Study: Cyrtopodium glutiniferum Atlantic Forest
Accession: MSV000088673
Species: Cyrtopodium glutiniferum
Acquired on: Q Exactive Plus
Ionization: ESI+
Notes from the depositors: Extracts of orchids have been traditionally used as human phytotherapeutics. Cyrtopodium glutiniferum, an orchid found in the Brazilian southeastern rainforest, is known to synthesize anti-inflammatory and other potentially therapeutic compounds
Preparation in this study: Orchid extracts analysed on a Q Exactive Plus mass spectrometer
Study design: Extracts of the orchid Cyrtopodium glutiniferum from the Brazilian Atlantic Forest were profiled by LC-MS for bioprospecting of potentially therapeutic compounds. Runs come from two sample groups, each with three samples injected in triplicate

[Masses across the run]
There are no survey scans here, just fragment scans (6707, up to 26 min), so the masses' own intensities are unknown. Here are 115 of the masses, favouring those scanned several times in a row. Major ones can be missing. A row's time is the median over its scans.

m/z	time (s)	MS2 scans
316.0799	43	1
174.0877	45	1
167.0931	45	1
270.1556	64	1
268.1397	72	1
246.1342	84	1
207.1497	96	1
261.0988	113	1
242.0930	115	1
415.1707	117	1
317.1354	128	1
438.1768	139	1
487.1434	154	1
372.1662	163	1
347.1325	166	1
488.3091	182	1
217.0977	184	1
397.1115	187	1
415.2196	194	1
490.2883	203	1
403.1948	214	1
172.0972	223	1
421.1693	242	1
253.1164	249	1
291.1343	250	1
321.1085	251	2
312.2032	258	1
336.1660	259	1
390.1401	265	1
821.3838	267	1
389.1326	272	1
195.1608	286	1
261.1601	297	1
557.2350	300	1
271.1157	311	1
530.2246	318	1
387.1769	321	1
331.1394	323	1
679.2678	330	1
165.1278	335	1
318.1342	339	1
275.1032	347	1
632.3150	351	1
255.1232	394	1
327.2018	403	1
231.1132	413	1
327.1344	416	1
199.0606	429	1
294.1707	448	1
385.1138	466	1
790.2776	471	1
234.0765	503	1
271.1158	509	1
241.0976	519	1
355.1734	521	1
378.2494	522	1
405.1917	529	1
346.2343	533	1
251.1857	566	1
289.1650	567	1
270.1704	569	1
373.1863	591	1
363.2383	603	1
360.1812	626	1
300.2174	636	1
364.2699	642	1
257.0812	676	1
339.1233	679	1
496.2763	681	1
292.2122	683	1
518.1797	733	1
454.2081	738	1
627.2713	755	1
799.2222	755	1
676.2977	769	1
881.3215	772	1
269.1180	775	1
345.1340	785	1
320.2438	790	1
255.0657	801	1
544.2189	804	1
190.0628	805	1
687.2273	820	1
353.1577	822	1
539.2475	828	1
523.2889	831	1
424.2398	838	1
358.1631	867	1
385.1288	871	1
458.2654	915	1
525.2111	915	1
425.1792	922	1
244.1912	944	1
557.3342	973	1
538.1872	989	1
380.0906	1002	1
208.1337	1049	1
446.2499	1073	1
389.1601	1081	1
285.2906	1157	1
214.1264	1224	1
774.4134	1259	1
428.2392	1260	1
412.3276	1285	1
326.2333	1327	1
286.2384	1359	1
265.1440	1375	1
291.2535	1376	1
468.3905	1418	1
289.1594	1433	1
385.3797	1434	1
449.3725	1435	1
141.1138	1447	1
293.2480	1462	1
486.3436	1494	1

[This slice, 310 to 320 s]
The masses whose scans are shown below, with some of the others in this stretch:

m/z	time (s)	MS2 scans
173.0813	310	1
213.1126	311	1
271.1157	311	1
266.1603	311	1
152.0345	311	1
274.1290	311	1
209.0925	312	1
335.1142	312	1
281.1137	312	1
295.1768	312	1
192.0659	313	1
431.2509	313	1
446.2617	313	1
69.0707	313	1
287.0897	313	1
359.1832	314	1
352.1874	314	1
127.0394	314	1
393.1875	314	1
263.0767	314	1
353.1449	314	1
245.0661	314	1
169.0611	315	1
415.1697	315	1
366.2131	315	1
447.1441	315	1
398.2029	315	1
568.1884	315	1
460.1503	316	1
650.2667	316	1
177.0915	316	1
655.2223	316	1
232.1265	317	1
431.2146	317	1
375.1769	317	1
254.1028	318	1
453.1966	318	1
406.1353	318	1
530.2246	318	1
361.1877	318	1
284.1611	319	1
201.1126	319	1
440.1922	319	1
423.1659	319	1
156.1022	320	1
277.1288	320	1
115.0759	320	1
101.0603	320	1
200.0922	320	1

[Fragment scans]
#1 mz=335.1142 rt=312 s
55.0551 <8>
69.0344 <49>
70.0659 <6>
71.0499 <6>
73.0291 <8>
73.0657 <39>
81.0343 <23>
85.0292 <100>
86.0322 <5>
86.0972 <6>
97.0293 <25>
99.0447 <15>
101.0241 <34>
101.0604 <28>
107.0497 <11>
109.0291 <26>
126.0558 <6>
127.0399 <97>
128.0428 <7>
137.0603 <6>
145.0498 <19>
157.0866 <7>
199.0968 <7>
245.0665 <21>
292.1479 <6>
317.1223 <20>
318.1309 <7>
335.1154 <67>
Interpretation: Small ions: 157.0866 C8H13O3+, 127.0399 C6H7O3+, 126.0558 C6H8NO2+, 109.0291 C6H5O2+, 107.0497 C7H7O+, 101.0604 C5H9O2+, 101.0241 C4H5O3+, 99.0447 C5H7O2+, 97.0293 C5H5O2+, 86.0972 C5H12N+, 85.0292 C4H5O2+, 81.0343 C5H5O+, 73.0657 C4H9O+, 73.0291 C3H5O2+, 71.0499 C4H7O+, 70.0659 C4H8N+, 69.0344 C4H5O+. Candidate ion formulas, none certain: C17H19O7+, score 0.40. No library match.

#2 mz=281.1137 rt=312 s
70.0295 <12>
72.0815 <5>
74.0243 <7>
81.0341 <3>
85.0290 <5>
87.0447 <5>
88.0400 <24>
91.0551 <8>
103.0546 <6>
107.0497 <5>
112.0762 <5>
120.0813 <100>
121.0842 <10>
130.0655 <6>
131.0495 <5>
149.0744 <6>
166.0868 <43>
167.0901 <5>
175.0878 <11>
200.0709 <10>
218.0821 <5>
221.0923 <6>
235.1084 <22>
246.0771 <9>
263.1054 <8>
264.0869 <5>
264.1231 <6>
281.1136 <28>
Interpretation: Level 3: C13H16N2O5 | [M+H]+ | Asp-Phe or isomer | NC(CC(=O)O)C(O)=NC(Cc1ccccc1)C(=O)O.
Peak assignments:
- 281.1136 = precursor
- 246.0771 = C13H12NO4+ (loss of H2O + NH3)
- 235.1084 = C12H15N2O3+ (loss of CH2O2)
- 221.0923 = C11H13N2O3+ (loss of C2H4O2)
- 218.0821 = C12H12NO3+ (loss of CH5NO2)
- 200.0709 = C12H10NO2+
- 175.0878 = C10H11N2O+
- 166.0868 = C9H12NO2+
- 131.0495 = C9H7O+
- 130.0655 = C9H8N+
- 120.0813 = C8H10N+
- 107.0497 = C7H7O+
- 103.0546 = C8H7+
- 91.0551 = C7H7+
- 88.0400 = C3H6NO2+
- 70.0295 = C3H4NO+

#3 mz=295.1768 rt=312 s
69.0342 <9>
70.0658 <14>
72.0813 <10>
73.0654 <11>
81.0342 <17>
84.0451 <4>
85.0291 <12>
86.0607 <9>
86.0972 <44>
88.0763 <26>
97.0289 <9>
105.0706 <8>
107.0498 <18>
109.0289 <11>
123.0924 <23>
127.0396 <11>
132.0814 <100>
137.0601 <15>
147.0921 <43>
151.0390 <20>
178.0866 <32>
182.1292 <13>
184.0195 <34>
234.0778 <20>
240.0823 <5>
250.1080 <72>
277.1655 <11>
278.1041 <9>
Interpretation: Tentative composition C14H23N4O3+. The call may need more than this one scan. Estimated probability 0.67.
Peak assignments:
- 182.1292 = C9H16N3O+
- 178.0866 = C10H12NO2+
- 151.0390 = C8H7O3+
- 147.0921 = C9H11N2+
- 137.0601 = C8H9O2+
- 132.0814 = C9H10N+
- 127.0396 = C6H7O3+
- 123.0924 = C7H11N2+
- 109.0289 = C6H5O2+
- 107.0498 = C7H7O+
- 105.0706 = C8H9+
- 97.0289 = C5H5O2+
- 88.0763 = C4H10NO+
- 86.0972 = C5H12N+
- 86.0607 = C4H8NO+
- 85.0291 = C4H5O2+
- 84.0451 = C4H6NO+
- 81.0342 = C5H5O+
- 73.0654 = C4H9O+
- 72.0813 = C4H10N+
- 70.0658 = C4H8N+
- 69.0342 = C4H5O+
Candidates for C14H22N4O3 [M+H]+, with the chance of each:
- N=C(N)NCCCCNC(=O)CCc1cc(O)cc(O)c1 (in silico), p=10%
- something else, p=90%

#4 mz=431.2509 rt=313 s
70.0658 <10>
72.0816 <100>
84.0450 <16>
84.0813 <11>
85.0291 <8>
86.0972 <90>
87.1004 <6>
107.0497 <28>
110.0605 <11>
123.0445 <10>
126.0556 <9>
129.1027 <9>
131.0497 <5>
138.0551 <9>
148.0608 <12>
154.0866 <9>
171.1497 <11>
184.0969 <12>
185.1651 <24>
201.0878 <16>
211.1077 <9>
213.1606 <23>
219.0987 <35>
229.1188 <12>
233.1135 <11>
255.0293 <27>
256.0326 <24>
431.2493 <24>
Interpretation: C19H35N4O7+; most likely C19H34N4O7 as [M+H]+. No structure assigned. Estimated probability 0.93. Class: Polypeptides.
Peak assignments:
- 431.2493 = precursor
- 229.1188 = C10H17N2O4+
- 219.0987 = C8H15N2O5+
- 213.1606 = C11H21N2O2+
- 201.0878 = C8H13N2O4+
- 185.1651 = C10H21N2O+
- 171.1497 = C9H19N2O+
- 154.0866 = C8H12NO2+
- 148.0608 = C5H10NO4+
- 138.0551 = C7H8NO2+
- 131.0497 = C9H7O+
- 129.1027 = C6H13N2O+
- 126.0556 = C6H8NO2+
- 123.0445 = C7H7O2+
- 110.0605 = C6H8NO+
- 107.0497 = C7H7O+
- 86.0972 = C5H12N+
- 85.0291 = C4H5O2+
- 84.0813 = C5H10N+
- 84.0450 = C4H6NO+
- 72.0816 = C4H10N+
- 70.0658 = C4H8N+

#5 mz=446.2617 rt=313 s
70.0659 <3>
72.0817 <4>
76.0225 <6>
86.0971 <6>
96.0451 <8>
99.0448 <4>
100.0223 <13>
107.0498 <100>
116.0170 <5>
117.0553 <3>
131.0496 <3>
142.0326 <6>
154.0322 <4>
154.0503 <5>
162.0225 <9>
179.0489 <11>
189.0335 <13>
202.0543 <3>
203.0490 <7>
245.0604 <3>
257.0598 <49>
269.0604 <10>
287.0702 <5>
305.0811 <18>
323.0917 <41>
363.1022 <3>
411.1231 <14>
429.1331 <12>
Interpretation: Small ions: 107.0498 C7H7O+, 96.0451 C5H6NO+, 86.0971 C5H12N+. No formula scored well. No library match.

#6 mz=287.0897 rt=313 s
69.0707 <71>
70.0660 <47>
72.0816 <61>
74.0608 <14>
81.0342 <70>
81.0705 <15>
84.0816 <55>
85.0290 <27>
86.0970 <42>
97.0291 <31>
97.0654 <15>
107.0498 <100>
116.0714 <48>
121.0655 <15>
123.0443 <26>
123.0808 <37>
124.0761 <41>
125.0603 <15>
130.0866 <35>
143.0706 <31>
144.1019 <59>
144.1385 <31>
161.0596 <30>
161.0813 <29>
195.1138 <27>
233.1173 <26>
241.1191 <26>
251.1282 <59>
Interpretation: Small ions: 143.0706 C7H11O3+, 130.0866 C6H12NO2+, 125.0603 C7H9O2+, 124.0761 C7H10NO+, 123.0808 C8H11O+, 121.0655 C8H9O+, 116.0714 C5H10NO2+, 107.0498 C7H7O+, 97.0654 C6H9O+, 97.0291 C5H5O2+, 86.0970 C5H12N+, 85.0290 C4H5O2+, 84.0816 C5H10N+, 81.0705 C6H9+, 81.0342 C5H5O+, 74.0608 C3H8NO+, 72.0816 C4H10N+, 70.0660 C4H8N+, 69.0707 C5H9+. No formula scored well. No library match.

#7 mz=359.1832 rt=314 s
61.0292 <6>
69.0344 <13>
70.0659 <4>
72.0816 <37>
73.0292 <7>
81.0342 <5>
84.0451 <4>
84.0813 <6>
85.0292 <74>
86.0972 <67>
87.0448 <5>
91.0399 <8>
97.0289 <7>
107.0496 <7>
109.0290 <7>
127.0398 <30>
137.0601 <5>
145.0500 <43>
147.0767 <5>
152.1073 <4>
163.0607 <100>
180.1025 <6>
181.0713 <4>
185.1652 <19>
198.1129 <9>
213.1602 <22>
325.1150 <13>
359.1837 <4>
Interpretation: Small ions: 145.0500 C6H9O4+, 127.0398 C6H7O3+, 109.0290 C6H5O2+, 107.0496 C7H7O+, 97.0289 C5H5O2+, 91.0399 C3H7O3+, 86.0972 C5H12N+, 85.0292 C4H5O2+, 84.0813 C5H10N+, 73.0292 C3H5O2+, 72.0816 C4H10N+, 61.0292 C2H5O2+. No formula scored well. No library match.

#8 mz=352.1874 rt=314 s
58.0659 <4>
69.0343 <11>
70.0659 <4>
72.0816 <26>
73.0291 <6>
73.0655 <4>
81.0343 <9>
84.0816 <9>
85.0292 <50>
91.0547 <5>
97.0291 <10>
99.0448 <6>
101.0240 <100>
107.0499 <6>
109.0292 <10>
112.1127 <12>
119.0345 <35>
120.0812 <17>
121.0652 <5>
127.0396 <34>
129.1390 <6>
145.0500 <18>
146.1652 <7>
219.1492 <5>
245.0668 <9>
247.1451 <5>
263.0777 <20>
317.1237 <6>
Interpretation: Candidate ion formulas, none certain: C17H26N3O5+, score 0.68. Top candidate: [M+H]+ of C17H25N3O5. Under C17H26N3O5+: peaks explained: 247.1451 C14H19N2O2+, 146.1652 C7H20N3+, 145.0500 C6H9O4+, 129.1390 C7H17N2+, 127.0396 C6H7O3+, 121.0652 C8H9O+, 120.0812 C8H10N+, 119.0345 C4H7O4+, 112.1127 C7H14N+, 109.0292 C6H5O2+, 107.0499 C7H7O+, 101.0240 C4H5O3+, 99.0448 C5H7O2+, 97.0291 C5H5O2+, 91.0547 C7H7+, 85.0292 C4H5O2+, 84.0816 C5H10N+, 81.0343 C5H5O+, 73.0291 C3H5O2+, 72.0816 C4H10N+, 69.0343 C4H5O+. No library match.

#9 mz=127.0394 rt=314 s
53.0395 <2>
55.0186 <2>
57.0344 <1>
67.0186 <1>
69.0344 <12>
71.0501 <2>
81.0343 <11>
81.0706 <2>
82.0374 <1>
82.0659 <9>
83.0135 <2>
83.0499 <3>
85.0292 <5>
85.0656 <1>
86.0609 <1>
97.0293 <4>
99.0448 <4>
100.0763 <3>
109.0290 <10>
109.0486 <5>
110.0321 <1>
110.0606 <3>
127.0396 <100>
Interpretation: Composition C6H7O3+; not identified further. Estimated probability 0.98.
Peak assignments:
- 127.0396 = precursor
- 109.0290 = C6H5O2+ (loss of H2O)
- 99.0448 = C5H7O2+ (loss of CO)
- 97.0293 = C5H5O2+ (loss of CH2O)
- 85.0292 = C4H5O2+ (loss of C2H2O)
- 83.0499 = C5H7O+ (loss of CO2)
- 83.0135 = C4H3O2+ (loss of C2H4O)
- 81.0343 = C5H5O+ (loss of CH2O2)
- 71.0501 = C4H7O+ (loss of C2O2)
- 69.0344 = C4H5O+ (loss of C2H2O2)
- 67.0186 = C4H3O+ (loss of C2H4O2)
- 57.0344 = C3H5O+ (loss of C3H2O2)
- 55.0186 = C3H3O+ (loss of C3H4O2)
- 53.0395 = C4H5+ (loss of C2H2O3)

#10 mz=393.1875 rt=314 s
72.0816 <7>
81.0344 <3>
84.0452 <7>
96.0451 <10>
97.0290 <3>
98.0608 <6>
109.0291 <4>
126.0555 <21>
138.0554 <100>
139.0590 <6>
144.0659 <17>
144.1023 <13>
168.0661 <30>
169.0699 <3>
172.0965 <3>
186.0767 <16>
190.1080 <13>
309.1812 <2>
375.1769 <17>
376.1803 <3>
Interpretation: C16H29N2O9+; most likely C16H28N2O9 as [M+H]+. No structure assigned. Estimated probability 1.00.
Peak assignments:
- 190.1080 = C8H16NO4+
- 186.0767 = C8H12NO4+
- 168.0661 = C8H10NO3+
- 144.1023 = C7H14NO2+
- 144.0659 = C6H10NO3+
- 138.0554 = C7H8NO2+
- 126.0555 = C6H8NO2+
- 98.0608 = C5H8NO+
- 96.0451 = C5H6NO+
- 84.0452 = C4H6NO+
- 72.0816 = C4H10N+
Candidates for C16H28N2O9 [M+H]+, with the chance of each:
- CC(=O)NC1C(O)OC(CO)C(O)C1OC(C)C(=O)NC(C(=O)O)C(C)C (in silico), p=10%
- CC(=O)NC(C=O)C(OC(C)C(=O)NC(C(=O)O)C(C)C)C(O)C(O)CO (in silico), p=3%
- something else, p=87%

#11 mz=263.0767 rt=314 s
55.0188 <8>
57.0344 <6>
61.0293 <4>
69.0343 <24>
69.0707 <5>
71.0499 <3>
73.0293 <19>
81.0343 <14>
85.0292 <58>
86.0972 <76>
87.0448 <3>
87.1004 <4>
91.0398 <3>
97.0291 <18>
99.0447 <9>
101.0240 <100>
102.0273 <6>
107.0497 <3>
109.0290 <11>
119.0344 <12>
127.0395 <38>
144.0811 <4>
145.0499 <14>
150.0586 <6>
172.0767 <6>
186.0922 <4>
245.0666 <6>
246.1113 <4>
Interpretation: Precursor loses C6H10O5 to 101.0240. Small ions: 127.0395 C6H7O3+, 119.0344 C4H7O4+, 109.0290 C6H5O2+, 101.0240 C4H5O3+, 99.0447 C5H7O2+, 97.0291 C5H5O2+, 85.0292 C4H5O2+, 81.0343 C5H5O+, 73.0293 C3H5O2+, 69.0707 C5H9+, 69.0343 C4H5O+. No formula scored well. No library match.

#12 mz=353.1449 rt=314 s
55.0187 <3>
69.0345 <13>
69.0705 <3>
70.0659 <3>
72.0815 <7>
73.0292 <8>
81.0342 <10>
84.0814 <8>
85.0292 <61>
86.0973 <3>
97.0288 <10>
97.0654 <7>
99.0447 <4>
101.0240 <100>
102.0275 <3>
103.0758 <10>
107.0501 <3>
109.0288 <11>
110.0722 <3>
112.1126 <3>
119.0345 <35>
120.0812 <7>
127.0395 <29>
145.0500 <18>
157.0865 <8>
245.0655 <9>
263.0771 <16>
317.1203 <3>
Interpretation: C14H25O10+; most likely C14H24O10 as [M+H]+. No structure assigned. Estimated probability 0.98.
Peak assignments:
- 263.0771 = C10H15O8+ (loss of C4H10O2)
- 157.0865 = C8H13O3+
- 145.0500 = C6H9O4+
- 127.0395 = C6H7O3+
- 119.0345 = C4H7O4+
- 109.0288 = C6H5O2+
- 103.0758 = C5H11O2+
- 101.0240 = C4H5O3+
- 97.0654 = C6H9O+
- 97.0288 = C5H5O2+
- 85.0292 = C4H5O2+
- 81.0342 = C5H5O+
- 73.0292 = C3H5O2+
- 69.0345 = C4H5O+

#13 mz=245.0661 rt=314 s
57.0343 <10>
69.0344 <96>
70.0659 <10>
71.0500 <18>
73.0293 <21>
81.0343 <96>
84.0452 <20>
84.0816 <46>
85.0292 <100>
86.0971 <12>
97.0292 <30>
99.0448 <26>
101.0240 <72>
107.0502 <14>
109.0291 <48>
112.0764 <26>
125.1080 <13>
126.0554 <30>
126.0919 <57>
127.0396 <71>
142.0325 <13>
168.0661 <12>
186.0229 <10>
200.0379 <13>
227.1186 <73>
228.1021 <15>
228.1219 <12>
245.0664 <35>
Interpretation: Precursor loses C6H8O6 to 69.0344. Small ions: 168.0661 C8H10NO3+, 127.0396 C6H7O3+, 126.0554 C6H8NO2+, 109.0291 C6H5O2+, 107.0502 C7H7O+, 101.0240 C4H5O3+, 99.0448 C5H7O2+, 97.0292 C5H5O2+, 85.0292 C4H5O2+, 84.0452 C4H6NO+, 81.0343 C5H5O+, 73.0293 C3H5O2+, 71.0500 C4H7O+, 70.0659 C4H8N+, 57.0343 C3H5O+. No formula scored well. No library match.

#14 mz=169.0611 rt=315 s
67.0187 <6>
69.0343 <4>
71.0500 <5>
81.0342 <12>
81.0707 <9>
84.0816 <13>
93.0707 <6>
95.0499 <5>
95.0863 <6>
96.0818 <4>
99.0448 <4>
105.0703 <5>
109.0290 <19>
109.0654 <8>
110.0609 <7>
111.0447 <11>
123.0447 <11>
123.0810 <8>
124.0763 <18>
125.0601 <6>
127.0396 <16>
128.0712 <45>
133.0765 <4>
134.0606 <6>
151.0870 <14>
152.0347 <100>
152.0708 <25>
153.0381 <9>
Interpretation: Composition C7H9N2O3+; not identified further. Estimated probability 0.97.
Peak assignments:
- 152.0347 = C7H6NO3+ (loss of NH3)
- 127.0396 = C6H7O3+ (loss of CH2N2)
- 111.0447 = C6H7O2+ (loss of CH2N2O)
- 110.0609 = C6H8NO+ (loss of CHNO2)
- 109.0290 = C6H5O2+ (loss of CH4N2O)
- 99.0448 = C5H7O2+ (loss of C2H2N2O)
- 95.0499 = C6H7O+ (loss of CH2N2O2)
- 81.0707 = C6H9+ (loss of CN2O3)
- 81.0342 = C5H5O+ (loss of C2H4N2O2)
- 71.0500 = C4H7O+ (loss of C3H2N2O2)
- 69.0343 = C4H5O+
- 67.0187 = C4H3O+

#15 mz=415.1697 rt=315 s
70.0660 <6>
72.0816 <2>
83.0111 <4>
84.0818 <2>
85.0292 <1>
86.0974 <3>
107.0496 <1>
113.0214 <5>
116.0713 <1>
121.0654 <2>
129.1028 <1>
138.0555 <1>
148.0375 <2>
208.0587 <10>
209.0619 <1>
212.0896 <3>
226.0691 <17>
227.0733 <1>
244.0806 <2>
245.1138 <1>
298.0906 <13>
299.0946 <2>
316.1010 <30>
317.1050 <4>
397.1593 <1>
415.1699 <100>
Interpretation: Comes out with scan 10, and the two masses fit one molecule, C16H28N2O9, as [M+H]+ there and [M+Na]+ here. So this ion is probably C16H28N2NaO9+.
Peak assignments:
- 415.1699 = precursor
- 397.1593 = C16H26N2NaO8+ (loss of H2O)
- 298.0906 = C11H17NNaO7+
- 244.0806 = C8H15NNaO6+
- 226.0691 = C8H13NNaO5+
- 212.0896 = C8H15NNaO4+
- 208.0587 = C8H11NNaO4+
- 148.0375 = C6H7NNaO2+
- 138.0555 = C7H8NO2+
- 129.1028 = C6H13N2O+
- 121.0654 = C8H9O+
- 113.0214 = C3H6NaO3+
- 86.0974 = C5H12N+
- 85.0292 = C4H5O2+
- 84.0818 = C5H10N+
- 83.0111 = C2H4NaO2+
- 72.0816 = C4H10N+
- 70.0660 = C4H8N+
Candidates for C16H28N2O9 [M+Na]+, with the chance of each:
- CC(=O)NC1C(O)OC(CO)C(O)C1OC(C)C(=O)NC(C(=O)O)C(C)C (in silico), p=11%
- CC(=O)NC(C=O)C(OC(C)C(=O)NC(C(=O)O)C(C)C)C(O)C(O)CO (in silico), p=7%
- something else, p=82%

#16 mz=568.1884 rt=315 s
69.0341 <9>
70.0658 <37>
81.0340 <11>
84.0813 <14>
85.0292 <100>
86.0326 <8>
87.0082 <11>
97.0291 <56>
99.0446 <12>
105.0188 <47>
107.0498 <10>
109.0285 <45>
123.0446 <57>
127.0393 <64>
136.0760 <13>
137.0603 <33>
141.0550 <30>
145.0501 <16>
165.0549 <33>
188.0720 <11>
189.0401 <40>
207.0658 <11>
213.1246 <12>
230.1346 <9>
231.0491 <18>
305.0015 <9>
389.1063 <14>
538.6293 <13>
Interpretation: Composition C22H34NO16+; not identified further. Estimated probability 0.99. Class: Organooxygen compounds.
Peak assignments:
- 207.0658 = C11H11O4+
- 189.0401 = C7H9O6+
- 188.0720 = C11H10NO2+
- 165.0549 = C9H9O3+
- 145.0501 = C6H9O4+
- 141.0550 = C7H9O3+
- 137.0603 = C8H9O2+
- 127.0393 = C6H7O3+
- 123.0446 = C7H7O2+
- 109.0285 = C6H5O2+
- 107.0498 = C7H7O+
- 105.0188 = C3H5O4+
- 99.0446 = C5H7O2+
- 97.0291 = C5H5O2+
- 87.0082 = C3H3O3+
- 85.0292 = C4H5O2+
- 81.0340 = C5H5O+
- 69.0341 = C4H5O+

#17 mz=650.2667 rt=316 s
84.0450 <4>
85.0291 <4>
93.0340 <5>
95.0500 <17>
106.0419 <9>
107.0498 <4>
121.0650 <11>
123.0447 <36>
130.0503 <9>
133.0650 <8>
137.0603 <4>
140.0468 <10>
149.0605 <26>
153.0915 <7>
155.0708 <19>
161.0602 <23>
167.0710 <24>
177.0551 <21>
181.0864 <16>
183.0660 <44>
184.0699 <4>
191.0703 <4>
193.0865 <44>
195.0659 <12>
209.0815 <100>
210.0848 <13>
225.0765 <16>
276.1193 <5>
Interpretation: C28H44NO16+; most likely C28H40O16 as [M+NH4]+. No structure assigned. Estimated probability 0.99.
Peak assignments:
- 225.0765 = C11H13O5+
- 209.0815 = C11H13O4+
- 195.0659 = C10H11O4+
- 193.0865 = C11H13O3+
- 183.0660 = C9H11O4+
- 181.0864 = C10H13O3+
- 177.0551 = C10H9O3+
- 167.0710 = C9H11O3+
- 161.0602 = C10H9O2+
- 155.0708 = C8H11O3+
- 153.0915 = C9H13O2+
- 149.0605 = C9H9O2+
- 140.0468 = C7H8O3+•
- 137.0603 = C8H9O2+
- 133.0650 = C9H9O+
- 123.0447 = C7H7O2+
- 121.0650 = C8H9O+
- 107.0498 = C7H7O+
- 95.0500 = C6H7O+
- 93.0340 = C6H5O+
- 85.0291 = C4H5O2+

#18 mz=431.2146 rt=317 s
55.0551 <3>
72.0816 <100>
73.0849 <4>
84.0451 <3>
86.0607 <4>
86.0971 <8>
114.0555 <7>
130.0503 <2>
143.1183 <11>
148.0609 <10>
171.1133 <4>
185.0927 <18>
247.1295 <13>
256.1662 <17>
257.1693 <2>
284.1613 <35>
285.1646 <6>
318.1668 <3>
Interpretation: C18H31N4O8+; most likely C18H30N4O8 as [M+H]+. No structure assigned. Estimated probability 1.00.
Peak assignments:
- 284.1613 = C13H22N3O4+
- 256.1662 = C12H22N3O3+
- 247.1295 = C10H19N2O5+
- 185.0927 = C8H13N2O3+
- 148.0609 = C5H10NO4+
- 143.1183 = C7H15N2O+
- 114.0555 = C5H8NO2+
- 86.0971 = C5H12N+
- 72.0816 = C4H10N+
Candidates for C18H30N4O8 [M+H]+, with the chance of each:
- CC(=O)NC(C)C(=O)NC(C)C(=O)NC(C(=O)NC(CCC(=O)O)C(=O)O)C(C)C (in silico), p=19%
- something else, p=81%

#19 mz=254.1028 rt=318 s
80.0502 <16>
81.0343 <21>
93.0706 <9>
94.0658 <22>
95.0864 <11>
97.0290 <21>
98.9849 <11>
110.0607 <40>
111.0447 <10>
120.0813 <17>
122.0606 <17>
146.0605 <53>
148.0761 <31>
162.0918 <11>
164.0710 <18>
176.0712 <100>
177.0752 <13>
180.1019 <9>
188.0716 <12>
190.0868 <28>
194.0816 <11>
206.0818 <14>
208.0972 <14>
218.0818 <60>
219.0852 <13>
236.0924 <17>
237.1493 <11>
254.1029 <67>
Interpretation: Composition C12H16NO5+; not identified further. Estimated probability 1.00.
Peak assignments:
- 254.1029 = precursor
- 236.0924 = C12H14NO4+ (loss of H2O)
- 218.0818 = C12H12NO3+ (loss of 2 H2O)
- 208.0972 = C11H14NO3+ (loss of CH2O2)
- 206.0818 = C11H12NO3+ (loss of CH4O2)
- 194.0816 = C10H12NO3+ (loss of C2H4O2)
- 190.0868 = C11H12NO2+ (loss of CH2O2 + H2O)
- 188.0716 = C11H10NO2+
- 180.1019 = C10H14NO2+ (loss of C2H2O3)
- 176.0712 = C10H10NO2+ (loss of C2H6O3)
- 164.0710 = C9H10NO2+ (loss of C3H6O3)
- 162.0918 = C10H12NO+ (loss of C2H4O4)
- 148.0761 = C9H10NO+
- 146.0605 = C9H8NO+
- 122.0606 = C7H8NO+
- 120.0813 = C8H10N+
- 111.0447 = C6H7O2+
- 110.0607 = C6H8NO+
- 97.0290 = C5H5O2+
- 95.0864 = C7H11+
- 94.0658 = C6H8N+
- 93.0706 = C7H9+
- 81.0343 = C5H5O+
- 80.0502 = C5H6N+

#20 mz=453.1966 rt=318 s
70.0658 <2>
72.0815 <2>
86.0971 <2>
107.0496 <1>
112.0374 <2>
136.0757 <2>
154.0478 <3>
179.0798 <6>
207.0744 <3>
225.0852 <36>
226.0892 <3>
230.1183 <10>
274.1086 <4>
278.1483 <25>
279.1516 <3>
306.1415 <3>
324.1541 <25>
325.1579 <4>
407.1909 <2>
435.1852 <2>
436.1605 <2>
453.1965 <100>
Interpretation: Elutes with scan 18, and together they fit one molecule, C18H30N4O8, as [M+H]+ there and [M+Na]+ here. The ion is then C18H30N4NaO8+.
Peak assignments:
- 453.1965 = precursor
- 324.1541 = C13H23N3NaO5+
- 278.1483 = C12H21N3NaO3+
- 274.1086 = C15H16NO4+
- 230.1183 = C14H16NO2+
- 179.0798 = C7H12N2NaO2+
- 154.0478 = C5H9NNaO3+
- 136.0757 = C8H10NO+
- 112.0374 = C3H7NNaO2+
- 86.0971 = C5H12N+
- 72.0815 = C4H10N+
- 70.0658 = C4H8N+

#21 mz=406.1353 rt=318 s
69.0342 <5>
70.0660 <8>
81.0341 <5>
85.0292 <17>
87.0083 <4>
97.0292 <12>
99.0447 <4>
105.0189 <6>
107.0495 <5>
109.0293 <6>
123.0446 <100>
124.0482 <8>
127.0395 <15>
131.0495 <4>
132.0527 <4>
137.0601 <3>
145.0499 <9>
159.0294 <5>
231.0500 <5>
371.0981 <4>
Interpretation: Composition C16H24NO11+; not identified further. Estimated probability 1.00.
Peak assignments:
- 159.0294 = C6H7O5+
- 145.0499 = C6H9O4+
- 127.0395 = C6H7O3+
- 123.0446 = C7H7O2+
- 109.0293 = C6H5O2+
- 107.0495 = C7H7O+
- 105.0189 = C3H5O4+
- 99.0447 = C5H7O2+
- 97.0292 = C5H5O2+
- 87.0083 = C3H3O3+
- 85.0292 = C4H5O2+
- 81.0341 = C5H5O+
- 69.0342 = C4H5O+

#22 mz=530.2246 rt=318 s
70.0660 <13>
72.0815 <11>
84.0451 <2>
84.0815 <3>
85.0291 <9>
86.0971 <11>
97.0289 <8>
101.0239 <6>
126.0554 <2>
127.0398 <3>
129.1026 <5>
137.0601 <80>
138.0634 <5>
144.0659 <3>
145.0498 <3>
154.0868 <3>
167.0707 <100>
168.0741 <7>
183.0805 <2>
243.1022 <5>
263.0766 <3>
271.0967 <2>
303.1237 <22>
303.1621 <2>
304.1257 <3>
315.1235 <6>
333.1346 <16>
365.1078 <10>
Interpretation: C24H36NO12+; most likely C24H32O12 as [M+NH4]+. No structure assigned. Estimated probability 0.94.
Peak assignments:
- 333.1346 = C18H21O6+
- 303.1237 = C17H19O5+
- 243.1022 = C15H15O3+
- 167.0707 = C9H11O3+
- 137.0601 = C8H9O2+
- 101.0239 = C4H5O3+
- 97.0289 = C5H5O2+
- 85.0291 = C4H5O2+

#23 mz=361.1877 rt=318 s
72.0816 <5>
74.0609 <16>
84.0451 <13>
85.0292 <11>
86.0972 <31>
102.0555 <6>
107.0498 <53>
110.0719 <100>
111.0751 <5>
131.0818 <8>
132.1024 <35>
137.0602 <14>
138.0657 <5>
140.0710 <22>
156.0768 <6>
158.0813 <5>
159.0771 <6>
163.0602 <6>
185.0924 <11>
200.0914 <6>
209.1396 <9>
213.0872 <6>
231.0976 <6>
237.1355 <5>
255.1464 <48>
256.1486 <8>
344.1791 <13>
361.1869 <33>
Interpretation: C18H25N4O4+; most likely C18H24N4O4 as [M+H]+. No structure assigned. Estimated probability 0.93. Class: Carboxylic acids and derivatives.
Peak assignments:
- 361.1869 = precursor
- 255.1464 = C11H19N4O3+
- 237.1355 = C11H17N4O2+
- 213.0872 = C9H13N2O4+
- 185.0924 = C8H13N2O3+
- 159.0771 = C6H11N2O3+
- 158.0813 = C7H12NO3+
- 156.0768 = C6H10N3O2+
- 140.0710 = C7H10NO2+
- 137.0602 = C8H9O2+
- 132.1024 = C6H14NO2+
- 131.0818 = C5H11N2O2+
- 110.0719 = C5H8N3+
- 107.0498 = C7H7O+
- 102.0555 = C4H8NO2+
- 86.0972 = C5H12N+
- 85.0292 = C4H5O2+
- 84.0451 = C4H6NO+
- 74.0609 = C3H8NO+
- 72.0816 = C4H10N+

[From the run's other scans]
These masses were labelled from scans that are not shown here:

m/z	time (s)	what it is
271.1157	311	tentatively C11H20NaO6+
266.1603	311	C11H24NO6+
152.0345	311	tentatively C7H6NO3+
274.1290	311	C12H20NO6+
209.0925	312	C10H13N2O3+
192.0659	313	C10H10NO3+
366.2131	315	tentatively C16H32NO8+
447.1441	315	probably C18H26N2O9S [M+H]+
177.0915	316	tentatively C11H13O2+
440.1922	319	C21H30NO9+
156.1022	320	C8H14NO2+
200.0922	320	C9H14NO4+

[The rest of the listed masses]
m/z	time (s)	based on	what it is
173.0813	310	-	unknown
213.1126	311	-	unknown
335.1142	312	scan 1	unknown
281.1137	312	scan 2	tentatively Asp-Phe or an isomer, C13H16N2O5 [M+H]+
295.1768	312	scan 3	tentatively C14H23N4O3+
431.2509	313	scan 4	probably C19H34N4O7 [M+H]+
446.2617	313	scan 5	unknown
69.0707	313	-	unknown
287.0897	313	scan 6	unknown
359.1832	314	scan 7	unknown
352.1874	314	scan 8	unknown
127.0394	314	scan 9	C6H7O3+
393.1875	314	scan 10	probably C16H28N2O9 [M+H]+
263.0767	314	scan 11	unknown
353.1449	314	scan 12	probably C14H24O10 [M+H]+
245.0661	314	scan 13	unknown
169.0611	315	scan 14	C7H9N2O3+
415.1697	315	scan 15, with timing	probably [M+Na]+ of the molecule that gives 393.1875 (C16H28N2O9)
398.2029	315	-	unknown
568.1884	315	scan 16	C22H34NO16+
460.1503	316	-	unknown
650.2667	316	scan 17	probably C28H40O16 [M+NH4]+
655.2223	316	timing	probably [M+Na]+ of the molecule that gives 650.2667 (C28H40O16)
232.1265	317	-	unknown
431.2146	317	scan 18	probably C18H30N4O8 [M+H]+
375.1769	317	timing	probably [M+H-H2O]+ of the molecule that gives 393.1875 (C16H28N2O9)
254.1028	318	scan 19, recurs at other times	C12H16NO5+ (perhaps background, or a peak's tail)
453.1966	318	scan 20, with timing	probably [M+Na]+ of the molecule that gives 431.2146 (C18H30N4O8)
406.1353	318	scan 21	C16H24NO11+
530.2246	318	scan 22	probably C24H32O12 [M+NH4]+
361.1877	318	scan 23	probably C18H24N4O4 [M+H]+
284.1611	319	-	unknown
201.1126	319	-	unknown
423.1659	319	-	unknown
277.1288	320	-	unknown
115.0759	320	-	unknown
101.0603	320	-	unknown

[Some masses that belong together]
- At 314 s, 3 masses probably come from one molecule, C16H28N2O9: 393.1875 [M+H]+, 415.1697 [M+Na]+ and 375.1769 [M+H-H2O]+.
- At 316 s, 2 masses probably come from one molecule, C28H40O16: 650.2667 [M+NH4]+ and 655.2223 [M+Na]+.
- At 317 s, 2 masses probably come from one molecule, C18H30N4O8: 431.2146 [M+H]+ and 453.1966 [M+Na]+.